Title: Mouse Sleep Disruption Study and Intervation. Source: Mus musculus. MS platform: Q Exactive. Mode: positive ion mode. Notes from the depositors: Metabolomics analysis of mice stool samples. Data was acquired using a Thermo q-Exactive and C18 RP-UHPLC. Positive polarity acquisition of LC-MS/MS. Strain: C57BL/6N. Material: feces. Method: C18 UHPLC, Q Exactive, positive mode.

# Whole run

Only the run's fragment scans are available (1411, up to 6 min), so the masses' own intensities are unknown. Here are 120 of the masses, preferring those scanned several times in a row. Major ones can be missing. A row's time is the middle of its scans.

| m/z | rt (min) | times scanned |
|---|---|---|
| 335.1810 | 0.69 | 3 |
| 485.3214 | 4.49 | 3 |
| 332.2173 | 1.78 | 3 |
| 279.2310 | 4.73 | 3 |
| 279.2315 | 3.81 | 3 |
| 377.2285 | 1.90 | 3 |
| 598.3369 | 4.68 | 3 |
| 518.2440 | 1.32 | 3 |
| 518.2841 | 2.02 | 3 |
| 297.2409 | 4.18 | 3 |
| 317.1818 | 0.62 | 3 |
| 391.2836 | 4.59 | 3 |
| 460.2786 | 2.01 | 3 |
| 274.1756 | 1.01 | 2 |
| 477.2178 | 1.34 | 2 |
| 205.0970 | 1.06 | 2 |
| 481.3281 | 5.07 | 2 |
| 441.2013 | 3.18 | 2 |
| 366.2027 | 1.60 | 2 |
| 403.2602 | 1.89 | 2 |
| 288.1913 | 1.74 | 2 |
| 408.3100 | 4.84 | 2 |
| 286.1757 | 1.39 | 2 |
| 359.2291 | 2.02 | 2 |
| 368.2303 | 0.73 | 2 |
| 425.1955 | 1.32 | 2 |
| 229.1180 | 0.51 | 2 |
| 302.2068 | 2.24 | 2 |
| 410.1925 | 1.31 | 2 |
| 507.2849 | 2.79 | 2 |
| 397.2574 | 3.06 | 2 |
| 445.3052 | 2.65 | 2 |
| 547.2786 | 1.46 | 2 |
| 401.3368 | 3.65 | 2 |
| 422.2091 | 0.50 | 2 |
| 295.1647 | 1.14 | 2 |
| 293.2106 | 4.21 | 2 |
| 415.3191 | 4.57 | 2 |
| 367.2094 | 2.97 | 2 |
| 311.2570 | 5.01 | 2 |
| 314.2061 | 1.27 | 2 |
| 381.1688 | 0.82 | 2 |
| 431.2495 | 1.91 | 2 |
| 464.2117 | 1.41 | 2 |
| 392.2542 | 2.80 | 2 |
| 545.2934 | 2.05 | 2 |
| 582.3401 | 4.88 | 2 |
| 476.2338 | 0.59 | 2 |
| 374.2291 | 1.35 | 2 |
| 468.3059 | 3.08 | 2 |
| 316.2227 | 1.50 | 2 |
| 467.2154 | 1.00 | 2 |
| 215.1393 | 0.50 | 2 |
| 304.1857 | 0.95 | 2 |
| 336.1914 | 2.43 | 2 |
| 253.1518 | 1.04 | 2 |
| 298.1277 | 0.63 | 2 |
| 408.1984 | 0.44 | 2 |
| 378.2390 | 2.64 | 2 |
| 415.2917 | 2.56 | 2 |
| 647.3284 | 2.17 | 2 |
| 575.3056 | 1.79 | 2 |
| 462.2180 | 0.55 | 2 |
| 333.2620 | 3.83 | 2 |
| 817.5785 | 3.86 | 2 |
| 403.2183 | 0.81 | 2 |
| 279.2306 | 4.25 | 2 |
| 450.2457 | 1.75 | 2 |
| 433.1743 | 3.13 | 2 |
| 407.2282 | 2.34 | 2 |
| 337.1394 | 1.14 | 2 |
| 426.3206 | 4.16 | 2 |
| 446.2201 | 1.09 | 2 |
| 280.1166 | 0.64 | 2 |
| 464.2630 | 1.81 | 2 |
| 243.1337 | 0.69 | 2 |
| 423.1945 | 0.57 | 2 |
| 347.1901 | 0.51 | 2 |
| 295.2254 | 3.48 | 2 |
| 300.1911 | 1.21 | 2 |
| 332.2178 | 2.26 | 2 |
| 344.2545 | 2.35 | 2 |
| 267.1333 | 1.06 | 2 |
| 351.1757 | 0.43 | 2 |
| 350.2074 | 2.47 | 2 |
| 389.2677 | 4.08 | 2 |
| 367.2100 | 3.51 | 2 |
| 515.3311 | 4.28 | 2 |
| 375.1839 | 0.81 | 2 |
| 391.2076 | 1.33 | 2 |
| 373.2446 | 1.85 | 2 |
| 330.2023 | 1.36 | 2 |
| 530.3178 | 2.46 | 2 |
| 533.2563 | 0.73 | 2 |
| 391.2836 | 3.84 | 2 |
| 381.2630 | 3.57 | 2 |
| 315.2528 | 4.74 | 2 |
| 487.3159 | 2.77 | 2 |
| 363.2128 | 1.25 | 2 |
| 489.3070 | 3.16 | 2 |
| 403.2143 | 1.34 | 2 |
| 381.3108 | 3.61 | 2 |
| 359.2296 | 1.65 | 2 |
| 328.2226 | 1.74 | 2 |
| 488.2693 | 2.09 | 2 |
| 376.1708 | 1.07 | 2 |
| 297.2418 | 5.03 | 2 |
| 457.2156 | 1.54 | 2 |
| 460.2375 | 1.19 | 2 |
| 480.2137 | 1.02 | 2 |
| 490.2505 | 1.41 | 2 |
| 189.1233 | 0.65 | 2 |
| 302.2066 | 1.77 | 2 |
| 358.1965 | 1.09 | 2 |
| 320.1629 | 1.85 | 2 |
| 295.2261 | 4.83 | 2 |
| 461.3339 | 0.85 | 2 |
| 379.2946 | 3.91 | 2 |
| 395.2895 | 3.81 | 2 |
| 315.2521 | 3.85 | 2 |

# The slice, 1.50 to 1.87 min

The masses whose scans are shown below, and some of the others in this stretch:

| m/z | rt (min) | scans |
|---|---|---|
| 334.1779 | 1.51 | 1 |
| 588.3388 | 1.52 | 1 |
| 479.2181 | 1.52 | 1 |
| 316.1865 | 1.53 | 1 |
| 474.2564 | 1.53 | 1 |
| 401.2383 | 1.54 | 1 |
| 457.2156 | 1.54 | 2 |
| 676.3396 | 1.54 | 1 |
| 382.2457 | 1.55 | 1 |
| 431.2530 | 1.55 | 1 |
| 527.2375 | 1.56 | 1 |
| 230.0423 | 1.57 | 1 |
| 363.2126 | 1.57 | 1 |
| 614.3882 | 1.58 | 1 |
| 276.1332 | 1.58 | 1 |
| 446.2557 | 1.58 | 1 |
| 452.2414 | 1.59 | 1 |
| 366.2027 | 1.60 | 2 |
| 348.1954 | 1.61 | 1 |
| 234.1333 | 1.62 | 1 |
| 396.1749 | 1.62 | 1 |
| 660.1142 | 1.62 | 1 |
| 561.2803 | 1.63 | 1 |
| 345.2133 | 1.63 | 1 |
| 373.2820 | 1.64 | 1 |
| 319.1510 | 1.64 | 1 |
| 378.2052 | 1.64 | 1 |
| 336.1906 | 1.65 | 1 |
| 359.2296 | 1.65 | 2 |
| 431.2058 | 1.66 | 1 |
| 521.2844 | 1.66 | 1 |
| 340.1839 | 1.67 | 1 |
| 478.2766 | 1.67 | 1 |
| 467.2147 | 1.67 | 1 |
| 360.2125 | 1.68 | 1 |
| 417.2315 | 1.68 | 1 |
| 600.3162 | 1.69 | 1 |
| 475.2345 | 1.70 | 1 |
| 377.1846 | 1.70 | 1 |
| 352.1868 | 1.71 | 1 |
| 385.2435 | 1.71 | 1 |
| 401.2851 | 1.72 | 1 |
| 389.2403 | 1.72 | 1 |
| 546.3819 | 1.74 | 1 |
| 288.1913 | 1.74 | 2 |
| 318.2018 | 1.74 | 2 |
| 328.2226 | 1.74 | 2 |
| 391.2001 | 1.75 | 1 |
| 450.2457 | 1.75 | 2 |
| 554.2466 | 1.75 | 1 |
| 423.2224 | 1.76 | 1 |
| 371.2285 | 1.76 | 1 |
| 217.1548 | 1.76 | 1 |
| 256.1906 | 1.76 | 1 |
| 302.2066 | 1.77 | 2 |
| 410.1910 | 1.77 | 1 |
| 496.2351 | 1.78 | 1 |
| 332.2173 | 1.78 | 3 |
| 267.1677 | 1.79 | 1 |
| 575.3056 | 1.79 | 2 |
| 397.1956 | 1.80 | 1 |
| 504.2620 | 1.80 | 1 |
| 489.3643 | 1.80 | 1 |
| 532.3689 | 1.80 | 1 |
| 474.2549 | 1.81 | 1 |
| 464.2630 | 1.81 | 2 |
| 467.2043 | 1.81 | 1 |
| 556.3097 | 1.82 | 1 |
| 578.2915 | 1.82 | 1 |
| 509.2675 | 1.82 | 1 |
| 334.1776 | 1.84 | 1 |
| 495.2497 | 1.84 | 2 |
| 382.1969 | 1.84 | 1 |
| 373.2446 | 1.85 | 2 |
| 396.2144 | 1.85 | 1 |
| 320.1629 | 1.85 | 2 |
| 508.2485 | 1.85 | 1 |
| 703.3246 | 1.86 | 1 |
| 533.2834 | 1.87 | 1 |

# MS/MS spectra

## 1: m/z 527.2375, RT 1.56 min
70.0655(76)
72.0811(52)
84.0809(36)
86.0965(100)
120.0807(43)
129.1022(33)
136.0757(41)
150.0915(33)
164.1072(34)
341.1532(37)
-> Tentative composition C23H35N4O10+. Another ion of the same compound would help confirm this.
Annotated peaks:
- 70.0655 = C4H8N+
- 72.0811 = C4H10N+
- 84.0809 = C5H10N+
- 86.0965 = C5H12N+
- 136.0757 = C8H10NO+
- 150.0915 = C9H12NO+
- 164.1072 = C10H14NO+
- 341.1532 = C12H25N2O9+ (loss of C11H10N2O)

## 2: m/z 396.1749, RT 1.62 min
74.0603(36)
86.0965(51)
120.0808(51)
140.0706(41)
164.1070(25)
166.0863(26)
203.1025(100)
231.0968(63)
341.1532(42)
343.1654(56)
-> [M+H]+ of C18H25N3O7; a weak lead is Thr-Glu-Phe, CC(O)C(N)C(=O)NC(CCC(=O)O)C(=O)NC(Cc1ccccc1)C(=O)O or something close to it.
Annotated peaks:
- 74.0603 = C3H8NO+
- 86.0965 = C5H12N+
- 140.0706 = C7H10NO2+
- 164.1070 = C10H14NO+
- 166.0863 = C9H12NO2+
- 203.1025 = C8H15N2O4+ (loss of C10H11NO3)
- 231.0968 = C9H15N2O5+ (loss of C9H11NO2)

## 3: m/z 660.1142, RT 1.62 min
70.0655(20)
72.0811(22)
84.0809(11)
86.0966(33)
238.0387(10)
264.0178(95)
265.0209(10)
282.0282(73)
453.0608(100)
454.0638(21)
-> Small ions: 86.0966 C5H12N+, 84.0809 C5H10N+, 72.0811 C4H10N+, 70.0655 C4H8N+. Often a marker: 86.0966 (leucine or isoleucine immonium), 70.0655 (proline immonium); isomers are possible.

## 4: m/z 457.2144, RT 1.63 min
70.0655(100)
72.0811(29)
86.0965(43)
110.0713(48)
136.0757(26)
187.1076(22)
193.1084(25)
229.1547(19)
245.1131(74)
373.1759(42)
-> Small ions: 86.0965 C5H12N+, 72.0811 C4H10N+, 70.0655 C4H8N+. Often a marker: 86.0965 (leucine or isoleucine immonium), 70.0655 (proline immonium); isomers are possible.

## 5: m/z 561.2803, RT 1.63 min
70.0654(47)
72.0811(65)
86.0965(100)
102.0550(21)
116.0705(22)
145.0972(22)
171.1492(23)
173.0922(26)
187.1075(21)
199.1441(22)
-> Small ions: 116.0705 C5H10NO2+, 102.0550 C4H8NO2+, 86.0965 C5H12N+, 72.0811 C4H10N+, 70.0654 C4H8N+. Often a marker: 86.0965 (leucine or isoleucine immonium), 70.0654 (proline immonium); isomers are possible.

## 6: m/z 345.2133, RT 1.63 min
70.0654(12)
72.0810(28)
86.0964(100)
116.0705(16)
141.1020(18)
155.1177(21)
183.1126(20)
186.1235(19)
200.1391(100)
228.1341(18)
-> [M+H]+ of C15H28N4O5; a weak lead is Asn-Ile-Val, CCC(C)C(NC(=O)C(N)CC(N)=O)C(=O)NC(C(=O)O)C(C)C or something close to it.
Ranked candidates for C15H28N4O5 [M+H]+:
- Asn-Ile-Val, CCC(C)C(NC(=O)C(N)CC(N)=O)C(=O)NC(C(=O)O)C(C)C 0.29
- Asn-Leu-Val, CC(C)CC(NC(=O)C(N)CC(N)=O)C(=O)NC(C(=O)O)C(C)C 0.07
- not listed 0.64
Annotated peaks:
- 70.0654 = C4H8N+
- 72.0810 = C4H10N+
- 86.0964 = C5H12N+
- 116.0705 = C5H10NO2+
- 141.1020 = C7H13N2O+
- 155.1177 = C8H15N2O+ (loss of C7H14N2O4)
- 183.1126 = C9H15N2O2+ (loss of C6H14N2O3)
- 186.1235 = C8H16N3O2+ (loss of C7H13NO3)
- 200.1391 = C9H18N3O2+ (loss of C6H11NO3)
- 228.1341 = C10H18N3O3+ (loss of C5H11NO2)

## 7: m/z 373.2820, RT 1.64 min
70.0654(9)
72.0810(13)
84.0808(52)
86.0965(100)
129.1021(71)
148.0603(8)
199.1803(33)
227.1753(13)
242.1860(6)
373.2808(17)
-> Ion C18H37N4O4+, likely [M+H]+ of C18H36N4O4; structure open. Class: Polypeptides.
Ranked candidates for C18H36N4O4 [M+H]+:
- Lys-Leu-Leu, CC(C)CC(NC(=O)C(CC(C)C)NC(=O)C(N)CCCCN)C(=O)O 0.08
- Lys-Leu-Ile, CCC(C)C(NC(=O)C(CC(C)C)NC(=O)C(N)CCCCN)C(=O)O 0.04
- Lys-Ile-Leu, CCC(C)C(NC(=O)C(N)CCCCN)C(=O)NC(CC(C)C)C(=O)O 0.04
- Lys-Ile-Ile, CCC(C)C(NC(=O)C(NC(=O)C(N)CCCCN)C(C)CC)C(=O)O 0.04
- not listed 0.80
Annotated peaks:
- 70.0654 = C4H8N+
- 72.0810 = C4H10N+
- 84.0808 = C5H10N+
- 86.0965 = C5H12N+
- 148.0603 = C5H10NO4+
- 199.1803 = C11H23N2O+ (loss of C7H14N2O3)
- 227.1753 = C12H23N2O2+ (loss of C6H14N2O2)
- 242.1860 = C12H24N3O2+ (loss of C6H13NO2)
- 373.2808 = C18H37N4O4+ precursor

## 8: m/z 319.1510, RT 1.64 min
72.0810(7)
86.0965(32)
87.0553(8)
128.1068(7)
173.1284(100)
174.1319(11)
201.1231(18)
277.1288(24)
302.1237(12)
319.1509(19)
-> Tentative composition C14H19N6O3+. This scan alone may not settle the call.

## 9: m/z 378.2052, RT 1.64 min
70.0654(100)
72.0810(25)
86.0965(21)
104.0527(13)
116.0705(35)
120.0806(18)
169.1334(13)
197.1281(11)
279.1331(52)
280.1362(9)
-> Tentative composition C19H28N3O5+. This scan alone may not settle the call.
Ranked candidates for C19H27N3O5 [M+H]+:
- Val-Tyr-Pro, CC(C)C(N)C(=O)NC(Cc1ccc(O)cc1)C(=O)N1CCCC1C(=O)O 0.17
- Tyr-Val-Pro, CC(C)C(NC(=O)C(N)Cc1ccc(O)cc1)C(=O)N1CCCC1C(=O)O 0.12
- not listed 0.71
Annotated peaks:
- 70.0654 = C4H8N+
- 72.0810 = C4H10N+
- 86.0965 = C5H12N+
- 116.0705 = C5H10NO2+
- 169.1334 = C9H17N2O+
- 197.1281 = C10H17N2O2+ (loss of C9H11NO3)
- 279.1331 = C14H19N2O4+ (loss of C5H9NO)

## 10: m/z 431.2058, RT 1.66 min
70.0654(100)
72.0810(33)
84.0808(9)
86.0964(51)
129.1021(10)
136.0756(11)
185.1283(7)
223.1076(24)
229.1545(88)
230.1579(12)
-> Small ions: 86.0964 C5H12N+, 84.0808 C5H10N+, 72.0810 C4H10N+, 70.0654 C4H8N+. Often a marker: 86.0964 (leucine or isoleucine immonium), 70.0654 (proline immonium); isomers are possible.

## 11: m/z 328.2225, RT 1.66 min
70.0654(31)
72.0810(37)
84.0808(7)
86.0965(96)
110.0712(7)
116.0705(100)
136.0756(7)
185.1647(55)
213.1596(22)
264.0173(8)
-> Ion C16H30N3O4+, likely [M+H]+ of C16H29N3O4; structure open. Class: Carboxylic acids and derivatives.
Ranked candidates for C16H29N3O4 [M+H]+:
- Ile-Val-Pro, CCC(C)C(N)C(=O)NC(C(=O)N1CCCC1C(=O)O)C(C)C 0.10
- Val-Ile-Pro, CCC(C)C(NC(=O)C(N)C(C)C)C(=O)N1CCCC1C(=O)O 0.08
- Leu-Val-Pro, CC(C)CC(N)C(=O)NC(C(=O)N1CCCC1C(=O)O)C(C)C 0.06
- Val-Leu-Pro, CC(C)CC(NC(=O)C(N)C(C)C)C(=O)N1CCCC1C(=O)O 0.04
- not listed 0.72
Annotated peaks:
- 70.0654 = C4H8N+
- 72.0810 = C4H10N+
- 84.0808 = C5H10N+
- 86.0965 = C5H12N+
- 110.0712 = C5H8N3+
- 116.0705 = C5H10NO2+
- 136.0756 = C8H10NO+ (loss of C8H20N2O3)
- 185.1647 = C10H21N2O+ (loss of C6H9NO3)
- 213.1596 = C11H21N2O2+ (loss of C5H9NO2)

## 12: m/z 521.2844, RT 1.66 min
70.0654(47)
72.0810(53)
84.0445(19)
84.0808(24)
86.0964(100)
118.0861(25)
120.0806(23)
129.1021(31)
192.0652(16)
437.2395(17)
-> Small ions: 118.0861 C5H12NO2+, 86.0964 C5H12N+, 84.0808 C5H10N+, 84.0445 C4H6NO+, 72.0810 C4H10N+, 70.0654 C4H8N+. Often a marker: 86.0964 (leucine or isoleucine immonium), 84.0808 (lysine or pipecolate immonium), 84.0445 (glutamate or glutamine fragment); isomers are possible. Formula candidates: C27H41N2O8+ 0.11.

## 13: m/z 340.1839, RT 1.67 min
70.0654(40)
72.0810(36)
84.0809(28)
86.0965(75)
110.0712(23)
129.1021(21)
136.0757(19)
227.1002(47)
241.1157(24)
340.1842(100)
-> Ion C14H27N3NaO5+, likely [M+Na]+ of C14H27N3O5; structure open.
Annotated peaks:
- 70.0654 = C4H8N+
- 72.0810 = C4H10N+
- 84.0809 = C5H10N+
- 86.0965 = C5H12N+
- 110.0712 = C5H8N3+
- 136.0757 = C8H10NO+
- 227.1002 = C8H16N2NaO4+ (loss of C6H11NO)
- 241.1157 = C9H18N2NaO4+ (loss of C5H9NO)
- 340.1842 = C14H27N3NaO5+ precursor

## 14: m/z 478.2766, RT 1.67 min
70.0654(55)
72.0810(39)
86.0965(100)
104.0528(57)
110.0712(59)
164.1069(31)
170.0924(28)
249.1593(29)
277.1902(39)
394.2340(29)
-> Tentative composition C21H40N3O9+. The call may need more than this one scan.
Annotated peaks:
- 70.0654 = C4H8N+
- 72.0810 = C4H10N+
- 86.0965 = C5H12N+
- 110.0712 = C5H8N3+
- 164.1069 = C10H14NO+
- 170.0924 = C7H12N3O2+
- 249.1593 = C14H21N2O2+
- 394.2340 = C20H32N3O5+

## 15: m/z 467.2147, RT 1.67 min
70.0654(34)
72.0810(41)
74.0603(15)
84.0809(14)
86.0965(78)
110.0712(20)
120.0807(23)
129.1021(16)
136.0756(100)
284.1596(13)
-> Tentative composition C19H32N4NaO8+. Another ion of the same compound would help confirm this.
Annotated peaks:
- 70.0654 = C4H8N+
- 72.0810 = C4H10N+
- 74.0603 = C3H8NO+
- 84.0809 = C5H10N+
- 86.0965 = C5H12N+
- 110.0712 = C5H8N3+
- 136.0756 = C8H10NO+

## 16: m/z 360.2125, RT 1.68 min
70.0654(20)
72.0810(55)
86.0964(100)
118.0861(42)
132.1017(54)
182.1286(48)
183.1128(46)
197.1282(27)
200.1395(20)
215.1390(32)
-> [M+H]+ of C16H29N3O6; a weak lead is Glu-Val-Ile, CCC(C)C(NC(=O)C(NC(=O)C(N)CCC(=O)O)C(C)C)C(=O)O or something close to it.
Ranked candidates for C16H29N3O6 [M+H]+:
- Glu-Val-Ile, CCC(C)C(NC(=O)C(NC(=O)C(N)CCC(=O)O)C(C)C)C(=O)O 0.24
- Glu-Val-Leu, CC(C)CC(NC(=O)C(NC(=O)C(N)CCC(=O)O)C(C)C)C(=O)O 0.13
- not listed 0.63
Annotated peaks:
- 70.0654 = C4H8N+
- 72.0810 = C4H10N+
- 86.0964 = C5H12N+
- 118.0861 = C5H12NO2+
- 132.1017 = C6H14NO2+
- 182.1286 = C9H16N3O+ (loss of C7H14O5)
- 183.1128 = C9H15N2O2+ (loss of C7H15NO4)
- 197.1282 = C10H17N2O2+ (loss of C6H13NO4)
- 200.1395 = C9H18N3O2+ (loss of C7H12O4)
- 215.1390 = C10H19N2O3+ (loss of C6H11NO3)

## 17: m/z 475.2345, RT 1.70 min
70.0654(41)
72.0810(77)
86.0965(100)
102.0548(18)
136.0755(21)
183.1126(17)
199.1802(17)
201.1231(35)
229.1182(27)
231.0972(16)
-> Small ions: 102.0548 C4H8NO2+, 86.0965 C5H12N+, 72.0810 C4H10N+, 70.0654 C4H8N+. Often a marker: 86.0965 (leucine or isoleucine immonium), 70.0654 (proline immonium); isomers are possible.

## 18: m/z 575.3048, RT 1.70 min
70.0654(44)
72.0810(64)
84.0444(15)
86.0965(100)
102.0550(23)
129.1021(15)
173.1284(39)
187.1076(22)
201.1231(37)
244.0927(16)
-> Ion C24H43N6O10+, likely [M+H]+ of C24H42N6O10; structure open. Class: Carboxylic acids and derivatives. This scan alone may not settle the call.
Annotated peaks:
- 70.0654 = C4H8N+
- 72.0810 = C4H10N+
- 84.0444 = C4H6NO+
- 86.0965 = C5H12N+
- 102.0550 = C4H8NO2+
- 173.1284 = C8H17N2O2+
- 187.1076 = C8H15N2O3+
- 201.1231 = C9H17N2O3+
- 244.0927 = C9H14N3O5+

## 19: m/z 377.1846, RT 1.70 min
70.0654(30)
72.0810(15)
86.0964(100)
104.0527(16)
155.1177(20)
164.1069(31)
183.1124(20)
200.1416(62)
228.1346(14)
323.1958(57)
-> [M+H]+ of C15H28N4O5S; a weak lead is Asn-Met-Ile, CCC(C)C(NC(=O)C(CCSC)NC(=O)C(N)CC(N)=O)C(=O)O or something close to it.
Annotated peaks:
- 70.0654 = C4H8N+
- 72.0810 = C4H10N+
- 86.0964 = C5H12N+
- 104.0527 = C4H10NS+
- 155.1177 = C8H15N2O+
- 164.1069 = C10H14NO+
- 183.1124 = C9H15N2O2+ (loss of C6H14N2O3S)
- 228.1346 = C10H18N3O3+ (loss of C5H11NO2S)

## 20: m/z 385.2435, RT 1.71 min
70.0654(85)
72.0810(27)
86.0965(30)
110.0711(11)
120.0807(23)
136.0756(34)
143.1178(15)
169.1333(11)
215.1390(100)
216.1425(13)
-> Ion C18H33N4O5+, likely [M+H]+ of C18H32N4O5; structure open.
Annotated peaks:
- 70.0654 = C4H8N+
- 72.0810 = C4H10N+
- 86.0965 = C5H12N+
- 110.0711 = C5H8N3+
- 136.0756 = C8H10NO+
- 143.1178 = C7H15N2O+
- 169.1333 = C9H17N2O+
- 215.1390 = C10H19N2O3+ (loss of C8H14N2O2)

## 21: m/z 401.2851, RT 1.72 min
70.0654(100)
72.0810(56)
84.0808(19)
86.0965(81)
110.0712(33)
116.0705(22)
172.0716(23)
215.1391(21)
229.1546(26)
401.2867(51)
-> Likely isoleucylleucylarginine, CCC(C)C(N)C(=O)NC(CC(C)C)C(=O)NC(CCCN=C(N)N)C(=O)O or a close isomer (C18H36N6O4, [M+H]+). Class: Polypeptides.
Annotated peaks:
- 70.0654 = C4H8N+
- 72.0810 = C4H10N+
- 84.0808 = C5H10N+
- 86.0965 = C5H12N+
- 110.0712 = C5H8N3+
- 116.0705 = C5H10NO2+
- 172.0716 = C6H10N3O3+
- 215.1391 = C10H19N2O3+ (loss of C8H18N4O)
- 229.1546 = C11H21N2O3+ (loss of C7H16N4O)
- 401.2867 = C18H37N6O4+ precursor

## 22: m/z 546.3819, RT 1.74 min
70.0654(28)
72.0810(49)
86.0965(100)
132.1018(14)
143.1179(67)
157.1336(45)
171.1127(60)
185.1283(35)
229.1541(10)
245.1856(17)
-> Small ions: 86.0965 C5H12N+, 72.0810 C4H10N+, 70.0654 C4H8N+. Often a marker: 86.0965 (leucine or isoleucine immonium), 70.0654 (proline immonium); isomers are possible.

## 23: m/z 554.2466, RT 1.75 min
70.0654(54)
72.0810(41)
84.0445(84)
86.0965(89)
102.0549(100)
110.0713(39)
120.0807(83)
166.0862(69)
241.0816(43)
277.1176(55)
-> Small ions: 102.0549 C4H8NO2+, 86.0965 C5H12N+, 84.0445 C4H6NO+, 72.0810 C4H10N+, 70.0654 C4H8N+. Often a marker: 86.0965 (leucine or isoleucine immonium), 84.0445 (glutamate or glutamine fragment), 70.0654 (proline immonium); isomers are possible.

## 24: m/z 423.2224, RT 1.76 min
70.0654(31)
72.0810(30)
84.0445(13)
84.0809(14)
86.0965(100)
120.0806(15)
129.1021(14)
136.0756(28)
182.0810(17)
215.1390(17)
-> [M+H]+ of C20H30N4O6; a weak lead is Gln-Leu-Tyr, CC(C)CC(NC(=O)C(N)CCC(N)=O)C(=O)NC(Cc1ccc(O)cc1)C(=O)O or something close to it. Class: Polypeptides.
Annotated peaks:
- 70.0654 = C4H8N+
- 72.0810 = C4H10N+
- 84.0445 = C4H6NO+
- 84.0809 = C5H10N+
- 86.0965 = C5H12N+
- 136.0756 = C8H10NO+
- 182.0810 = C9H12NO3+
- 215.1390 = C10H19N2O3+

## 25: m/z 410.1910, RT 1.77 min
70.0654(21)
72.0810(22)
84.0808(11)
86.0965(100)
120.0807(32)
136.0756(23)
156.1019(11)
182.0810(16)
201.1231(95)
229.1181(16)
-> [M+H]+ of C19H27N3O7; a weak lead is Ile-Asp-Tyr, CCC(C)C(N)C(=O)NC(CC(=O)O)C(=O)NC(Cc1ccc(O)cc1)C(=O)O or something close to it. Class: Polypeptides.
Ranked candidates for C19H27N3O7 [M+H]+:
- Ile-Asp-Tyr, CCC(C)C(N)C(=O)NC(CC(=O)O)C(=O)NC(Cc1ccc(O)cc1)C(=O)O 0.37
- Leu-Asp-Tyr, CC(C)CC(N)C(=O)NC(CC(=O)O)C(=O)NC(Cc1ccc(O)cc1)C(=O)O 0.08
- not listed 0.55
Annotated peaks:
- 70.0654 = C4H8N+
- 72.0810 = C4H10N+
- 84.0808 = C5H10N+
- 86.0965 = C5H12N+
- 136.0756 = C8H10NO+
- 156.1019 = C8H14NO2+
- 182.0810 = C9H12NO3+
- 201.1231 = C9H17N2O3+
- 229.1181 = C10H17N2O4+ (loss of C9H11NO3)

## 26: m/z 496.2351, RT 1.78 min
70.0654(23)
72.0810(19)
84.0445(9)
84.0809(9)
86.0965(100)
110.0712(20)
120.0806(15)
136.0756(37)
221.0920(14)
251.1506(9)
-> Ion C20H35N5NaO8+, likely [M+Na]+ of C20H35N5O8; structure open. Another ion of the same compound would help confirm this.
Annotated peaks:
- 70.0654 = C4H8N+
- 72.0810 = C4H10N+
- 84.0445 = C4H6NO+
- 84.0809 = C5H10N+
- 86.0965 = C5H12N+
- 110.0712 = C5H8N3+
- 136.0756 = C8H10NO+

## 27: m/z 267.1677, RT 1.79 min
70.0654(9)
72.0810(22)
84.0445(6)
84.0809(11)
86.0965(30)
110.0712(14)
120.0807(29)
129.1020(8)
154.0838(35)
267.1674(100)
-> Ion C12H24N2NaO3+, likely [M+Na]+ of C12H24N2O3; structure open. Class: Carboxylic acids and derivatives.
Ranked candidates for C12H24N2O3 [M+Na]+:
- Isoleucylisoleucine, CCC(C)C(N)C(=O)NC(C(=O)O)C(C)CC 0.06
- H-Ile-Leu-OH, CCC(C)C(N)C(=O)NC(CC(C)C)C(=O)O 0.04
- Leucylleucine, CC(C)CC(N)C(=O)NC(CC(C)C)C(=O)O 0.04
- not listed 0.86
Annotated peaks:
- 70.0654 = C4H8N+ (loss of C8H16NNaO3)
- 72.0810 = C4H10N+ (loss of C8H14NNaO3)
- 84.0445 = C4H6NO+ (loss of C8H18NNaO2)
- 84.0809 = C5H10N+ (loss of C7H14NNaO3)
- 86.0965 = C5H12N+ (loss of C7H12NNaO3)
- 154.0838 = C6H13NNaO2+ (loss of C6H11NO)
- 267.1674 = C12H24N2NaO3+ precursor

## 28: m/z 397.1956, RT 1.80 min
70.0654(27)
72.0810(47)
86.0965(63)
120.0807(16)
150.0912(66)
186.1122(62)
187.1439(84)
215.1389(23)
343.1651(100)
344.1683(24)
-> Ion C19H29N2O7+, likely [M+H]+ of C19H28N2O7; structure open.
Annotated peaks:
- 70.0654 = C4H8N+
- 72.0810 = C4H10N+
- 86.0965 = C5H12N+
- 150.0912 = C9H12NO+
- 186.1122 = C9H16NO3+
- 187.1439 = C9H19N2O2+
- 215.1389 = C10H19N2O3+ (loss of C9H10O4)
- 343.1651 = C19H23N2O4+ (loss of 3 H2O)

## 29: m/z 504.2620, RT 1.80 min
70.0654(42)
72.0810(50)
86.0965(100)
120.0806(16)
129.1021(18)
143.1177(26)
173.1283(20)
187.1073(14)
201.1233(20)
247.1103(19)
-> Tentative composition C21H38N5O9+.
Annotated peaks:
- 70.0654 = C4H8N+
- 72.0810 = C4H10N+
- 86.0965 = C5H12N+
- 143.1177 = C7H15N2O+
- 173.1283 = C8H17N2O2+
- 187.1073 = C8H15N2O3+
- 201.1233 = C9H17N2O3+

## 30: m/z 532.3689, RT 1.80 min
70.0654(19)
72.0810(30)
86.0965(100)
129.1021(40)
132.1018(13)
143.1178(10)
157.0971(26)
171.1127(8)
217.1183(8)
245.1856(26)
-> Small ions: 86.0965 C5H12N+, 72.0810 C4H10N+, 70.0654 C4H8N+. Often a marker: 86.0965 (leucine or isoleucine immonium), 70.0654 (proline immonium); isomers are possible.

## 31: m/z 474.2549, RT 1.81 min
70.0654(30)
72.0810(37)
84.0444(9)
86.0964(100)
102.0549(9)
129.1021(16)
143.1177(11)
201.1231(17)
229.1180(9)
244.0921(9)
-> Elutes with scan 26, and the two masses fit one molecule, C20H35N5O8, as [M+Na]+ there and [M+H]+ here. That would make the ion C20H36N5O8+.
Annotated peaks:
- 70.0654 = C4H8N+
- 72.0810 = C4H10N+
- 84.0444 = C4H6NO+
- 86.0964 = C5H12N+
- 102.0549 = C4H8NO2+
- 143.1177 = C7H15N2O+
- 201.1231 = C9H17N2O3+
- 229.1180 = C10H17N2O4+
- 244.0921 = C9H14N3O5+

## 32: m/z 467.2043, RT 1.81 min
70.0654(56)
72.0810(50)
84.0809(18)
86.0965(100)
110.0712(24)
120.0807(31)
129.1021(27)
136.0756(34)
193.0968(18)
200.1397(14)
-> Small ions: 86.0965 C5H12N+, 84.0809 C5H10N+, 72.0810 C4H10N+, 70.0654 C4H8N+. Often a marker: 86.0965 (leucine or isoleucine immonium), 84.0809 (lysine or pipecolate immonium), 70.0654 (proline immonium); isomers are possible.

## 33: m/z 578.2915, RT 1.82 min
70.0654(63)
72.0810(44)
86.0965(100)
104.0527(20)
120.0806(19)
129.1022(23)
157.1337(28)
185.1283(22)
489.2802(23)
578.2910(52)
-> Ion C24H41N7NaO8+, likely [M+Na]+ of C24H41N7O8; structure open. Another ion of the same compound would help confirm this.
Annotated peaks:
- 70.0654 = C4H8N+
- 72.0810 = C4H10N+
- 86.0965 = C5H12N+
- 157.1337 = C8H17N2O+
- 185.1283 = C9H17N2O2+
- 578.2910 = C24H41N7NaO8+ precursor

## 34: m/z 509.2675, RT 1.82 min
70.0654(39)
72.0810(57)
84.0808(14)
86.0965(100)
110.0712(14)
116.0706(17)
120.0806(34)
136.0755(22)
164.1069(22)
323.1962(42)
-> Ion C21H38N6NaO7+, likely [M+Na]+ of C21H38N6O7; structure open. Another ion of the same compound would help confirm this.
Annotated peaks:
- 70.0654 = C4H8N+
- 72.0810 = C4H10N+
- 84.0808 = C5H10N+
- 86.0965 = C5H12N+
- 110.0712 = C5H8N3+
- 116.0706 = C5H10NO2+
- 136.0755 = C8H10NO+
- 164.1069 = C10H14NO+

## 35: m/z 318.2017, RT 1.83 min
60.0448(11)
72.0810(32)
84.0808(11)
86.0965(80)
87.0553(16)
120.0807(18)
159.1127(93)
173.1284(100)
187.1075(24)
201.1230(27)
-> Appears at about the same time as scan 13, and the two masses fit one molecule, C14H27N3O5, as [M+Na]+ there and [M+H]+ here. The ion is then C14H28N3O5+.
Ranked candidates for C14H27N3O5 [M+H]+:
- Ser-Val-Ile, CCC(C)C(NC(=O)C(NC(=O)C(N)CO)C(C)C)C(=O)O 0.20
- Ser-Val-Leu, CC(C)CC(NC(=O)C(NC(=O)C(N)CO)C(C)C)C(=O)O 0.15
- Ser-Leu-Val, CC(C)CC(NC(=O)C(N)CO)C(=O)NC(C(=O)O)C(C)C 0.07
- not listed 0.58
Annotated peaks:
- 60.0448 = C2H6NO+
- 72.0810 = C4H10N+
- 84.0808 = C5H10N+
- 86.0965 = C5H12N+
- 87.0553 = C3H7N2O+
- 159.1127 = C7H15N2O2+ (loss of C7H13NO3)
- 173.1284 = C8H17N2O2+ (loss of C6H11NO3)
- 187.1075 = C8H15N2O3+ (loss of C6H13NO2)
- 201.1230 = C9H17N2O3+ (loss of C5H11NO2)

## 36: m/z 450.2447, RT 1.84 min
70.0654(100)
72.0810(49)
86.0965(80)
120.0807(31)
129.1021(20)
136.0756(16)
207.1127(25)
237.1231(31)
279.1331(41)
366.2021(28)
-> Small ions: 86.0965 C5H12N+, 72.0810 C4H10N+, 70.0654 C4H8N+. Often a marker: 86.0965 (leucine or isoleucine immonium), 70.0654 (proline immonium); isomers are possible.

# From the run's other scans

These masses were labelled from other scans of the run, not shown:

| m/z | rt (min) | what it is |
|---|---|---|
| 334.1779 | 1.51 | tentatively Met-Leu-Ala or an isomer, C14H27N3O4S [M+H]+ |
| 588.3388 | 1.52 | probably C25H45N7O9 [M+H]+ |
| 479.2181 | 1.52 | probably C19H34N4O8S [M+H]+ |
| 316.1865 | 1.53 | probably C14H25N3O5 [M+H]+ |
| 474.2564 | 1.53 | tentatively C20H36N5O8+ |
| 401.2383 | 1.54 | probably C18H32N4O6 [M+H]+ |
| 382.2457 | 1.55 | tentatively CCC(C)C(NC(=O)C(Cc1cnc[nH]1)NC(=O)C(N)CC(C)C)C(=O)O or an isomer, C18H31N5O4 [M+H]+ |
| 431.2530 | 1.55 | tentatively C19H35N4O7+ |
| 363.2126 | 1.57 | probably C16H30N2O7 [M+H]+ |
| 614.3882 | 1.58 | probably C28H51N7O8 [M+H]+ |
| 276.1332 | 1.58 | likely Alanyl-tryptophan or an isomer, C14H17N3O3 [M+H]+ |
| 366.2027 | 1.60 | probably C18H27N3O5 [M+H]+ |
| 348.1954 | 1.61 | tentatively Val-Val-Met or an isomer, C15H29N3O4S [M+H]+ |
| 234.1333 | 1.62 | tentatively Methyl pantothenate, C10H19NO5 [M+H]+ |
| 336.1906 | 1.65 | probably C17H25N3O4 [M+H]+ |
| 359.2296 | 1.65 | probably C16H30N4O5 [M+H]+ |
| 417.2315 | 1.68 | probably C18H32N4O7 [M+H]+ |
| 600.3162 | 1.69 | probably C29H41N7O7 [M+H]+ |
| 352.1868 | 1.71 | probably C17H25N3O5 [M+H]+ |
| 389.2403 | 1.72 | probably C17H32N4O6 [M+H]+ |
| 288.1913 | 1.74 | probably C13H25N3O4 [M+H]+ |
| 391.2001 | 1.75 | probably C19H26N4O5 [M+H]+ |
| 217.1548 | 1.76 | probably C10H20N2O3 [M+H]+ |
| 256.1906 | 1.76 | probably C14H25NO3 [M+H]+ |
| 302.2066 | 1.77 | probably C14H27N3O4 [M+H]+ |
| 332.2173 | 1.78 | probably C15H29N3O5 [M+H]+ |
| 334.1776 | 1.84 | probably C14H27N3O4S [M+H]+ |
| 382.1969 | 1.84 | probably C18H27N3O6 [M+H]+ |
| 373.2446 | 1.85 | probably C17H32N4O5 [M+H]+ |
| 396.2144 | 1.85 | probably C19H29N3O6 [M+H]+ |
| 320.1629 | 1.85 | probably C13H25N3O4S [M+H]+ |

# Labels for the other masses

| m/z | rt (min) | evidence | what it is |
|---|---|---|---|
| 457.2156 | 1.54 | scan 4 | not assigned |
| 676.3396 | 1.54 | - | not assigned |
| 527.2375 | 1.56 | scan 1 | tentatively C23H35N4O10+ |
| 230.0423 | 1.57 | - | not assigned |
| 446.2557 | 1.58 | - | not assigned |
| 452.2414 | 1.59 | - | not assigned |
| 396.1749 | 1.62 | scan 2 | tentatively Thr-Glu-Phe or an isomer, C18H25N3O7 [M+H]+ |
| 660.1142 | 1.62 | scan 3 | not assigned |
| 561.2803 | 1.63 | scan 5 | not assigned |
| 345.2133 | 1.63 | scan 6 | tentatively Asn-Ile-Val or an isomer, C15H28N4O5 [M+H]+ |
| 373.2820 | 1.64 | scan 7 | probably C18H36N4O4 [M+H]+ |
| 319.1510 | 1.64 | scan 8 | tentatively C14H19N6O3+ |
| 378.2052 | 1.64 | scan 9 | tentatively C19H28N3O5+ |
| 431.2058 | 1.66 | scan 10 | not assigned |
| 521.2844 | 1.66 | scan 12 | not assigned |
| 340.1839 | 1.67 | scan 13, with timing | probably [M+Na]+ of the molecule that gives 318.2018 (C14H27N3O5) |
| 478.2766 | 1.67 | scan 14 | tentatively C21H40N3O9+ |
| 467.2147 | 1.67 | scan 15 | tentatively C19H32N4NaO8+ |
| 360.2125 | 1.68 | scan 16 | tentatively Glu-Val-Ile or an isomer, C16H29N3O6 [M+H]+ |
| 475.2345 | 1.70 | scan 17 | not assigned |
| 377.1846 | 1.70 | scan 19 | tentatively Asn-Met-Ile or an isomer, C15H28N4O5S [M+H]+ |
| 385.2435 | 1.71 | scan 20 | probably C18H32N4O5 [M+H]+ |
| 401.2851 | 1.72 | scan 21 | likely isoleucylleucylarginine or an isomer, C18H36N6O4 [M+H]+ |
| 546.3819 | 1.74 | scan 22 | not assigned |
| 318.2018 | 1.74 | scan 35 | probably C14H27N3O5 [M+H]+ |
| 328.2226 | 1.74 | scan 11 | probably C16H29N3O4 [M+H]+ |
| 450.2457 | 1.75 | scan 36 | not assigned |
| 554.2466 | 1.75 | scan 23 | not assigned |
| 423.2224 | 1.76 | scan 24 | tentatively Gln-Leu-Tyr or an isomer, C20H30N4O6 [M+H]+ |
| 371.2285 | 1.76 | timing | probably [M+H-H2O]+ of the molecule that gives 389.2403 (C17H32N4O6) |
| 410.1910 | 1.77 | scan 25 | tentatively Ile-Asp-Tyr or an isomer, C19H27N3O7 [M+H]+ |
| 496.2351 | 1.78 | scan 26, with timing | probably [M+Na]+ of the molecule that gives 474.2549 (C20H35N5O8) |
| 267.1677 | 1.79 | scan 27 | probably C12H24N2O3 [M+Na]+ |
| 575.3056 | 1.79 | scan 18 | probably C24H42N6O10 [M+H]+ |
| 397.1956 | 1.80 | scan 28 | probably C19H28N2O7 [M+H]+ |
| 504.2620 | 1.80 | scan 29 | tentatively C21H38N5O9+ |
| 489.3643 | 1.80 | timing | probably [2M+H]+ of the molecule that gives 267.1677 (C12H24N2O3) |
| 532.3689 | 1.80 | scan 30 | not assigned |
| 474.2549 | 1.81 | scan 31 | probably C20H35N5O8 [M+H]+ |
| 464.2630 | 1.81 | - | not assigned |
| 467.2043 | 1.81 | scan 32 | not assigned |
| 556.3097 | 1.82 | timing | probably [M+H]+ of the molecule that gives 578.2915 (C24H41N7O8) |
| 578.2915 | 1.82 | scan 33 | probably C24H41N7O8 [M+Na]+ |
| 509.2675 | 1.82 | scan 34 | probably C21H38N6O7 [M+Na]+ |
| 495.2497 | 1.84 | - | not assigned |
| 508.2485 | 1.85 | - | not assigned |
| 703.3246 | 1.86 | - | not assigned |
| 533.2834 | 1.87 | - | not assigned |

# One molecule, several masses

- At 1.72 min, 2 masses probably come from one molecule, C17H32N4O6: 389.2403 [M+H]+ and 371.2285 [M+H-H2O]+.
- At 1.74 min, 2 masses probably come from one molecule, C14H27N3O5: 318.2018 [M+H]+ and 340.1839 [M+Na]+.
- At 1.79 min, 2 masses probably come from one molecule, C12H24N2O3: 267.1677 [M+Na]+ and 489.3643 [2M+H]+.
- At 1.81 min, 2 masses probably come from one molecule, C20H35N5O8: 474.2549 [M+H]+ and 496.2351 [M+Na]+.
- At 1.82 min, 2 masses probably come from one molecule, C24H41N7O8: 578.2915 [M+Na]+ and 556.3097 [M+H]+.